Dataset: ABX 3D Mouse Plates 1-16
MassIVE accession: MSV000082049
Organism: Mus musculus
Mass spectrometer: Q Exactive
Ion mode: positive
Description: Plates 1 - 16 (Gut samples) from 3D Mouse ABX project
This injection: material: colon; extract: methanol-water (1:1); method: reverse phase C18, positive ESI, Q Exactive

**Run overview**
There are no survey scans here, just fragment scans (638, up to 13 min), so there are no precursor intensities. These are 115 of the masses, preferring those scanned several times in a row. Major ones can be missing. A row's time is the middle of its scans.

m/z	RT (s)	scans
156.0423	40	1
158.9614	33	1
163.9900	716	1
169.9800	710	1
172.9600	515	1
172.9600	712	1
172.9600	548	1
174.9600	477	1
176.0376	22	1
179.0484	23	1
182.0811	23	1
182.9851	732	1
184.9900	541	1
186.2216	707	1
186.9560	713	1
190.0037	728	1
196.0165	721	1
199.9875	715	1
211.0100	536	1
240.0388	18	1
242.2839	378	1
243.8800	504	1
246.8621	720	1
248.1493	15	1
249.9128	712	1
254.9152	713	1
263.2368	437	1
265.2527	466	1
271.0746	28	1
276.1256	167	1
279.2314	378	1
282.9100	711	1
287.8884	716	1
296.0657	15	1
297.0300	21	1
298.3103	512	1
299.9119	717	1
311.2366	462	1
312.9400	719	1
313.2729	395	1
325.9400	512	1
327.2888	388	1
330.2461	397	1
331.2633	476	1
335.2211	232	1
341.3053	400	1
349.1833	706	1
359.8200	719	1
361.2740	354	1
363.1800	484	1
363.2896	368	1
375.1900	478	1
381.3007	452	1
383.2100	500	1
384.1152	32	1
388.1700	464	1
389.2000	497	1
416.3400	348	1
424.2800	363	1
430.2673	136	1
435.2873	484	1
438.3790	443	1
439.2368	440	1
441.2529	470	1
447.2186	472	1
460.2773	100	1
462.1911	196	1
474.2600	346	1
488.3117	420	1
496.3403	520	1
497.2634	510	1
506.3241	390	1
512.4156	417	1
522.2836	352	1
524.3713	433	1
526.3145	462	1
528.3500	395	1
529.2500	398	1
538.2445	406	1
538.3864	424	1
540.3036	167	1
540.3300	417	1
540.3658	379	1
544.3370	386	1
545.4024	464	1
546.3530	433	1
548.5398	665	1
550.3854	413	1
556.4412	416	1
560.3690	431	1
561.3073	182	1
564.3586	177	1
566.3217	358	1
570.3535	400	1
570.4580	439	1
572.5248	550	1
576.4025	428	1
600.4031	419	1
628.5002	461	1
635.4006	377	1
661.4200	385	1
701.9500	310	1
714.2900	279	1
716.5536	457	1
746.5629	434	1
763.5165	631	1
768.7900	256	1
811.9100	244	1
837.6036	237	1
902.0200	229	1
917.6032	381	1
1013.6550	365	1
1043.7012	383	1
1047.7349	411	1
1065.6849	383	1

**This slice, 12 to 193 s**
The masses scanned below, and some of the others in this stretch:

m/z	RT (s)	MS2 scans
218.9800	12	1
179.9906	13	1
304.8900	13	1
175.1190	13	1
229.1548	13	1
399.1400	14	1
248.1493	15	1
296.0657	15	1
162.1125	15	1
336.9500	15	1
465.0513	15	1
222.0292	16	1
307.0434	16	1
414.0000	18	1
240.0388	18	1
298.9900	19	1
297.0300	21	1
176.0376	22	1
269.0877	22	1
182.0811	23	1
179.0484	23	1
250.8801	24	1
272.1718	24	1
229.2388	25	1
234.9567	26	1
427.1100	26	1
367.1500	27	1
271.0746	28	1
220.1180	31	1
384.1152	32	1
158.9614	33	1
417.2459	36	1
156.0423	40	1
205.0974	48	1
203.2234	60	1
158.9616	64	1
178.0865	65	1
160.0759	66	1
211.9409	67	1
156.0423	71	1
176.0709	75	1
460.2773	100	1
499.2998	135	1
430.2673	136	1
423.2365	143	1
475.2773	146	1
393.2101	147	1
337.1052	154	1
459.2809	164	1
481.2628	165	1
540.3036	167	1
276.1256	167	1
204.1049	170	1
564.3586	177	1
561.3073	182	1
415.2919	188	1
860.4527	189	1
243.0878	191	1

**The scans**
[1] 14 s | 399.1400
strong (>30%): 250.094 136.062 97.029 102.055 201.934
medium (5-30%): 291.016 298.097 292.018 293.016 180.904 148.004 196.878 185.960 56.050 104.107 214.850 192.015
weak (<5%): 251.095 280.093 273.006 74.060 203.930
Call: Small ions: 136.062 C5H6N5+, 104.107 C5H14NO+, 102.055 C4H8NO2+, 97.029 C5H5O2+, 56.050 C3H6N+. Possible markers: 136.062 (protonated adenine). Formula: undetermined. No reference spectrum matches.

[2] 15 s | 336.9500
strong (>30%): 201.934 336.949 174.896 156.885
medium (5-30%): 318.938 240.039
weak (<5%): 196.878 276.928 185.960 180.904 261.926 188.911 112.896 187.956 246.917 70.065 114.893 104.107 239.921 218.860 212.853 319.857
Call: Likely inorganic or metal-containing ion.

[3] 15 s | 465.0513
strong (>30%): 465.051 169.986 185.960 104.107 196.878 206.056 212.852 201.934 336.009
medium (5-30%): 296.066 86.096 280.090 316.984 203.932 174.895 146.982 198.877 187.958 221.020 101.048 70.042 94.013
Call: Mass differences fit C5H7NO3 to 336.009. Small ions: 104.107 C5H14NO+, 86.096 C5H12N+. Possible markers: 104.107 (choline). Formula: undetermined. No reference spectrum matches.

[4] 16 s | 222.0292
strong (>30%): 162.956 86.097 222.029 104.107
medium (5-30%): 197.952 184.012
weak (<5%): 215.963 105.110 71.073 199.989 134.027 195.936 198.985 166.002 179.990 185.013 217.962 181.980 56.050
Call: Likely Phosphocholine, C[N+](C)(C)CCOP(=O)([O-])O (C5H14NO4P, [M+K]+).
Possible structures for C5H14NO4P [M+K]+ (probability):
- Phosphocholine, C[N+](C)(C)CCOP(=O)([O-])O, p=0.89
- not listed, p=0.11
Assigned peaks:
- m/z 86.097 C5H12N+
- m/z 104.107 C5H14NO+ choline
- m/z 162.956 C2H5KO4P+ (C3H9N lost)
- m/z 222.029 precursor

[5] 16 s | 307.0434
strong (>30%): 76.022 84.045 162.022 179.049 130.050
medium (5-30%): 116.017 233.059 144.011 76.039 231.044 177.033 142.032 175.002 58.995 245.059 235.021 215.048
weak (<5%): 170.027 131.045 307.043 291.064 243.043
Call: Small ions: 130.050 C5H8NO3+, 84.045 C4H6NO+, 76.039 C2H6NO2+. Possible markers: 84.045 (glutamate or glutamine fragment). Formula: undetermined. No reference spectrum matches.

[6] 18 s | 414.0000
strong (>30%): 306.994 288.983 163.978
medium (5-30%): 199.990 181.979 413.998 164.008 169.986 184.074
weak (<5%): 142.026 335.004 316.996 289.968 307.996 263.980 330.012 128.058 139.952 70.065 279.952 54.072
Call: Formula: undetermined. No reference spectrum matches.

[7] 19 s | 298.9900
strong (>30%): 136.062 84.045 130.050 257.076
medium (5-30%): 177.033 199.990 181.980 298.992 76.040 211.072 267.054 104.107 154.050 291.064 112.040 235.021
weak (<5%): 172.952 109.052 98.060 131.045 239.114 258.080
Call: Small ions: 84.045 C4H6NO+, 76.040 C2H6NO2+. Possible markers: 84.045 (glutamate or glutamine fragment). Formula: undetermined. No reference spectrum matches.

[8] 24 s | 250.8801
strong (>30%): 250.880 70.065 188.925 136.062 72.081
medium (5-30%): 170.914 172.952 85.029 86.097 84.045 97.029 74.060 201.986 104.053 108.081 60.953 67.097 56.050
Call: Mass differences fit HPO3 to 170.914. Formula: undetermined. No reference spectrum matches.

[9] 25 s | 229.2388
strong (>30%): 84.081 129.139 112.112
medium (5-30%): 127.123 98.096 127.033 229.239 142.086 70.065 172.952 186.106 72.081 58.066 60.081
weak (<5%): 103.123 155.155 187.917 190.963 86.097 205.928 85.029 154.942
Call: Ion C12H29N4+, likely [M+H]+ of C12H28N4; structure open.
Possible structures for C12H28N4 [M+H]+ (probability):
- CC=NCCCNCCCCNCCCN, p=0.10
- 1,4,8,13-tetrazacyclohexadecane, C1CCNCCCNCCNCCCNC1, p=0.07
- not listed, p=0.83
Assigned peaks:
- m/z 58.066 C3H8N+
- m/z 60.081 C3H10N+
- m/z 70.065 C4H8N+
- m/z 72.081 C4H10N+
- m/z 84.081 C5H10N+
- m/z 98.096 C6H12N+
- m/z 103.123 C5H15N2+
- m/z 112.112 C7H14N+
- m/z 127.123 C7H15N2+
- m/z 129.139 C7H17N2+
- m/z 155.155 C9H19N2+ (C3H10N2 lost)
- m/z 229.239 precursor

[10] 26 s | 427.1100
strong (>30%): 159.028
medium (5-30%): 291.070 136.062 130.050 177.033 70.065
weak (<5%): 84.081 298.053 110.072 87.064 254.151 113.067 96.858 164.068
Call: Small ions: 136.062 C5H6N5+, 130.050 C5H8NO3+, 70.065 C4H8N+. Possible markers: 136.062 (protonated adenine). Formula: undetermined. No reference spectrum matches.

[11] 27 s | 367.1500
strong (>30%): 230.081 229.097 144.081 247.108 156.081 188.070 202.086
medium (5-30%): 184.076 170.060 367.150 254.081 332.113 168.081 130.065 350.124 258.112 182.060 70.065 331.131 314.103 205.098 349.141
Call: Likely 1-beta-D-Glucopyranosyl-L-tryptophan, NC(Cc1cn(C2OC(CO)C(O)C(O)C2O)c2ccccc12)C(=O)O or a close isomer (C17H22N2O7, [M+H]+).
Assigned peaks:
- m/z 70.065 C4H8N+
- m/z 130.065 C9H8N+
- m/z 144.081 C10H10N+
- m/z 156.081 C11H10N+
- m/z 168.081 C12H10N+
- m/z 170.060 C11H8NO+
- m/z 182.060 C12H8NO+
- m/z 184.076 C12H10NO+
- m/z 188.070 C11H10NO2+
- m/z 202.086 C12H12NO2+
- m/z 229.097 C13H13N2O2+
- m/z 230.081 C13H12NO3+
- m/z 247.108 C13H15N2O3+
- m/z 254.081 C15H12NO3+
- m/z 258.112 C15H16NO3+
- m/z 314.103 C17H16NO5+ (2 H2O + NH3 lost)
- m/z 332.113 C17H18NO6+ (H2O + NH3 lost)
- m/z 350.124 C17H20NO7+ (NH3 lost)
- m/z 367.150 precursor

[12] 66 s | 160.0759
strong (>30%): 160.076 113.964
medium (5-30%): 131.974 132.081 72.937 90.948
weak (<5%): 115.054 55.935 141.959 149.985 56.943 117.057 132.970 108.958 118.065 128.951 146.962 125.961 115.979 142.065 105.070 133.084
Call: Composition C10H10NO+; not identified further.

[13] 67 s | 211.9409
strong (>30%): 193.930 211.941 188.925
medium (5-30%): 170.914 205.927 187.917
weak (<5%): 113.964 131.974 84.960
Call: Likely inorganic or metal-containing ion.

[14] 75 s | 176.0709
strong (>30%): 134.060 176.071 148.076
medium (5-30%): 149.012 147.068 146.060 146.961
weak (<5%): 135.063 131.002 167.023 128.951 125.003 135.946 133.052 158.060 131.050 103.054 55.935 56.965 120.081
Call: Likely 5-Hydroxyindoleacetaldehyde, O=CCc1c[nH]c2ccc(O)cc12 (C10H9NO2, [M+H]+). Class: Indoles and derivatives.
Possible structures for C10H9NO2 [M+H]+ (probability):
- 5-Hydroxyindoleacetaldehyde, O=CCc1c[nH]c2ccc(O)cc12, p=0.74
- not listed, p=0.26
Assigned peaks:
- m/z 134.060 C8H8NO+ (C2H2O lost)
- m/z 146.060 C9H8NO+ (CH2O lost)
- m/z 147.068 C9H9NO+•
- m/z 148.076 C9H10NO+ (CO lost)
- m/z 176.071 precursor

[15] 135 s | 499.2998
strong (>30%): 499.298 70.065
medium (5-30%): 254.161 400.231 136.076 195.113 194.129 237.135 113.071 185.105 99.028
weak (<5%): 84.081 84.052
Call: Small ions: 136.076 C8H10NO+, 113.071 C5H9N2O+, 84.081 C5H10N+, 70.065 C4H8N+. Possible markers: 136.076 (tyrosine immonium), 70.065 (proline immonium). Formula: undetermined. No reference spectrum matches.

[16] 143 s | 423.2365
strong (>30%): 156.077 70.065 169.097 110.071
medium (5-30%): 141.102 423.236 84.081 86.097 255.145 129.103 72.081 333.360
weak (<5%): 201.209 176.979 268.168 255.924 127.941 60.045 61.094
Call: Ion C19H31N6O5+, likely [M+H]+ of C19H30N6O5; structure open. Class: Polypeptides.
Possible structures for C19H30N6O5 [M+H]+ (probability):
- CC(NC(=O)C1CCCN1)C(=O)NC(C(=O)NC(Cc1cnc[nH]1)C(=O)O)C(C)C (in silico), p=0.13
- CC(N)C(=O)N1CCCC1C(=O)NC(C(=O)NC(Cc1cnc[nH]1)C(=O)O)C(C)C (in silico), p=0.08
- not listed, p=0.79
Assigned peaks:
- m/z 70.065 C4H8N+
- m/z 72.081 C4H10N+
- m/z 84.081 C5H10N+
- m/z 86.097 C5H12N+
- m/z 110.071 C5H8N3+
- m/z 129.103 C6H13N2O+
- m/z 141.102 C7H13N2O+
- m/z 156.077 C6H10N3O2+
- m/z 169.097 C8H13N2O2+
- m/z 255.145 C11H19N4O3+
- m/z 423.236 precursor

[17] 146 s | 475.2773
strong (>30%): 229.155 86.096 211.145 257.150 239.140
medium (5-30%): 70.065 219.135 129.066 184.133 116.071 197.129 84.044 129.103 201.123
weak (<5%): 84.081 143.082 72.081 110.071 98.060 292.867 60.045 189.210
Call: Best ion formula, uncertain: C21H39N4O8+.
Assigned peaks:
- m/z 70.065 C4H8N+
- m/z 72.081 C4H10N+
- m/z 84.044 C4H6NO+
- m/z 84.081 C5H10N+
- m/z 86.096 C5H12N+
- m/z 116.071 C5H10NO2+
- m/z 129.066 C5H9N2O2+
- m/z 129.103 C6H13N2O+
- m/z 143.082 C6H11N2O2+
- m/z 184.133 C10H18NO2+
- m/z 197.129 C10H17N2O2+
- m/z 201.123 C9H17N2O3+
- m/z 211.145 C11H19N2O2+
- m/z 219.135 C9H19N2O4+
- m/z 229.155 C11H21N2O3+
- m/z 239.140 C12H19N2O3+
- m/z 257.150 C12H21N2O4+

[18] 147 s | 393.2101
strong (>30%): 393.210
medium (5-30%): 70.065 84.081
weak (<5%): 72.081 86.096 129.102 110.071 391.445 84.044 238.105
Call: Small ions: 129.102 C6H13N2O+, 110.071 C5H8N3+, 86.096 C5H12N+, 84.081 C5H10N+, 84.044 C4H6NO+, 72.081 C4H10N+, 70.065 C4H8N+. Possible markers: 110.071 (histidine immonium), 86.096 (leucine or isoleucine immonium), 84.081 (lysine or pipecolate immonium). Formula: undetermined. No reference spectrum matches.

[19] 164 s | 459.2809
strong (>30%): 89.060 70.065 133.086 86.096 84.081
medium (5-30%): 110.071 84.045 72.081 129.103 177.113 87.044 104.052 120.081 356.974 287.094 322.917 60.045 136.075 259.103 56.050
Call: Ion C21H39N4O7+, likely [M+H]+ of C21H38N4O7; structure open. A better scan would help confirm this.
Assigned peaks:
- m/z 56.050 C3H6N+
- m/z 60.045 C2H6NO+
- m/z 70.065 C4H8N+
- m/z 72.081 C4H10N+
- m/z 84.045 C4H6NO+
- m/z 84.081 C5H10N+
- m/z 86.096 C5H12N+
- m/z 87.044 C4H7O2+
- m/z 89.060 C4H9O2+
- m/z 110.071 C5H8N3+
- m/z 120.081 C8H10N+
- m/z 129.103 C6H13N2O+
- m/z 133.086 C6H13O3+
- m/z 136.075 C8H10NO+

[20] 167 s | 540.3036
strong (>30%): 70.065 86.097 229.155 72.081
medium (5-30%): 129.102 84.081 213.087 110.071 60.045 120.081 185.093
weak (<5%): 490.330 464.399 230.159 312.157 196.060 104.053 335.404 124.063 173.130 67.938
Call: Best ion formula, uncertain: C25H42N5O8+. This ion alone may not settle the call.
Assigned peaks:
- m/z 60.045 C2H6NO+
- m/z 70.065 C4H8N+
- m/z 72.081 C4H10N+
- m/z 84.081 C5H10N+
- m/z 86.097 C5H12N+
- m/z 110.071 C5H8N3+
- m/z 120.081 C8H10N+
- m/z 129.102 C6H13N2O+
- m/z 185.093 C8H13N2O3+
- m/z 196.060 C9H10NO4+
- m/z 213.087 C9H13N2O4+
- m/z 229.155 C11H21N2O3+

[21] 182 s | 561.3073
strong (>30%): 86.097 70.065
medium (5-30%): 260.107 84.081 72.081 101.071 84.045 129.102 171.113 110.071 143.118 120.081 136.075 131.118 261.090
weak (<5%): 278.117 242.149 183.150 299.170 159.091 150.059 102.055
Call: Small ions: 143.118 C7H15N2O+, 131.118 C6H15N2O+, 120.081 C8H10N+, 110.071 C5H8N3+, 101.071 C4H9N2O+, 86.097 C5H12N+, 84.081 C5H10N+, 84.045 C4H6NO+, 72.081 C4H10N+, 70.065 C4H8N+. Possible markers: 86.097 (leucine or isoleucine immonium), 84.081 (lysine or pipecolate immonium), 84.045 (glutamate or glutamine fragment). Formula candidates: C32H41N4O5+ 0.11. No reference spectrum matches.

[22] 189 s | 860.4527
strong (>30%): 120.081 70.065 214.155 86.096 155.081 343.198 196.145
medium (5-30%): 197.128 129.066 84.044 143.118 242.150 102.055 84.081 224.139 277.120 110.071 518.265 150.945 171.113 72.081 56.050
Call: Small ions: 171.113 C8H15N2O2+, 143.118 C7H15N2O+, 129.066 C5H9N2O2+, 120.081 C8H10N+, 110.071 C5H8N3+, 102.055 C4H8NO2+, 86.096 C5H12N+, 84.081 C5H10N+, 84.044 C4H6NO+, 72.081 C4H10N+, 70.065 C4H8N+, 56.050 C3H6N+. Possible markers: 120.081 (phenylalanine immonium), 86.096 (leucine or isoleucine immonium), 70.065 (proline immonium). Formula: undetermined. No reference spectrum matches.

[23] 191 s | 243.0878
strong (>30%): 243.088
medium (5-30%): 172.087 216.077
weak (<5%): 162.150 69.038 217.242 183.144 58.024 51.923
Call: [M+H]+ of C12H10N4O2; best candidate, uncertain: lumichrome, Cc1cc2nc3[nH]c(=O)[nH]c(=O)c3nc2cc1C.
Possible structures for C12H10N4O2 [M+H]+ (probability):
- lumichrome, Cc1cc2nc3[nH]c(=O)[nH]c(=O)c3nc2cc1C, p=0.62
- Cc1cc(C)c2nc3c(=O)[nH][nH]c(=O)c3nc2c1, p=0.07
- 6,9-dimethyl-1H-benzo[g]pteridine-2,4-dione, Cc1ccc(C)c2nc3c(=O)[nH]c(=O)[nH]c3nc12, p=0.06
- 7,9-dimethyl-1H-benzo[g]pteridine-2,4-dione, Cc1cc(C)c2nc3[nH]c(=O)[nH]c(=O)c3nc2c1, p=0.03
- not listed, p=0.22
Assigned peaks:
- m/z 172.087 C10H10N3+ (C2HNO2 lost)
- m/z 216.077 C11H10N3O2+ (HCN lost)
- m/z 243.088 precursor

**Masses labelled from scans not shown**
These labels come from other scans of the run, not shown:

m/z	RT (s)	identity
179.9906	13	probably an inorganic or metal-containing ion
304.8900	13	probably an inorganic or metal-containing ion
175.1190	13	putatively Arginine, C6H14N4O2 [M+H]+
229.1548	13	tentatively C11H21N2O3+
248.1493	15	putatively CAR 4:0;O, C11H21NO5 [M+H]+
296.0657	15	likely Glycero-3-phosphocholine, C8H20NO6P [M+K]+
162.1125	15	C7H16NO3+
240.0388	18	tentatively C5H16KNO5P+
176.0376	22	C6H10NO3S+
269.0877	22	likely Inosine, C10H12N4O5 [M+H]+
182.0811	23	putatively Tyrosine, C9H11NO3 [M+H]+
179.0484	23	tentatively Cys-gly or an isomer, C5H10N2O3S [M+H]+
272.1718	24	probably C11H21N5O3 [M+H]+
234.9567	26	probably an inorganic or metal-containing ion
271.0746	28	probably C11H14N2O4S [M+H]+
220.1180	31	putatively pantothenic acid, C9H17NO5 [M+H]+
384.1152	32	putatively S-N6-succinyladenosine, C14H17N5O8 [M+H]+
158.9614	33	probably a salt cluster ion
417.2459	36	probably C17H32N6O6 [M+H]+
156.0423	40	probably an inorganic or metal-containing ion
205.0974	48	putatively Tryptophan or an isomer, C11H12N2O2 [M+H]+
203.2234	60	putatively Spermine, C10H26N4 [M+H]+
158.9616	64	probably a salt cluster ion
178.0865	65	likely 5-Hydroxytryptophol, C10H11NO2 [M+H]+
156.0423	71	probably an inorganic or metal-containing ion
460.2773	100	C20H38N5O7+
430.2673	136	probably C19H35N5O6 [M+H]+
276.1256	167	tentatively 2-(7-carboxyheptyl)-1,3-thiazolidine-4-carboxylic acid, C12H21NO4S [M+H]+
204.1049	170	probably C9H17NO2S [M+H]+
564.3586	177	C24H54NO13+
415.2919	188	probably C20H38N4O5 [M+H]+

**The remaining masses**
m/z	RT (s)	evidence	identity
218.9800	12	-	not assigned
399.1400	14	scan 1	not assigned
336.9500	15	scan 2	probably an inorganic or metal-containing ion
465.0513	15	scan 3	not assigned
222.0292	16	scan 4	likely Phosphocholine, C5H14NO4P [M+K]+
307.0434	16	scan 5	not assigned
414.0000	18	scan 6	not assigned
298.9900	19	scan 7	not assigned
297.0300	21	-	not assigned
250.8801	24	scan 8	not assigned
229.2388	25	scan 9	probably C12H28N4 [M+H]+
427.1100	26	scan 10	not assigned
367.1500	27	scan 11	likely 1-beta-D-Glucopyranosyl-L-tryptophan or an isomer, C17H22N2O7 [M+H]+
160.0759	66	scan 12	probably C10H10NO+
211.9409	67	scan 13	probably an inorganic or metal-containing ion
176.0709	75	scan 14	likely 5-Hydroxyindoleacetaldehyde, C10H9NO2 [M+H]+
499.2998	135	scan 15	not assigned
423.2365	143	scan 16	probably C19H30N6O5 [M+H]+
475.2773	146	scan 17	tentatively C21H39N4O8+
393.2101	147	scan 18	not assigned
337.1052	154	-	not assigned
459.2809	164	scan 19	probably C21H38N4O7 [M+H]+
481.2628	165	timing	probably [M+Na]+ of the molecule that gives 459.2809 (C21H38N4O7)
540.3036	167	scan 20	tentatively C25H42N5O8+
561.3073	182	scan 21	not assigned
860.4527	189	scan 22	not assigned
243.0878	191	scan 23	tentatively lumichrome, C12H10N4O2 [M+H]+

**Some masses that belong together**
- At 164 s, 2 masses probably come from one molecule, C21H38N4O7: 459.2809 [M+H]+ and 481.2628 [M+Na]+.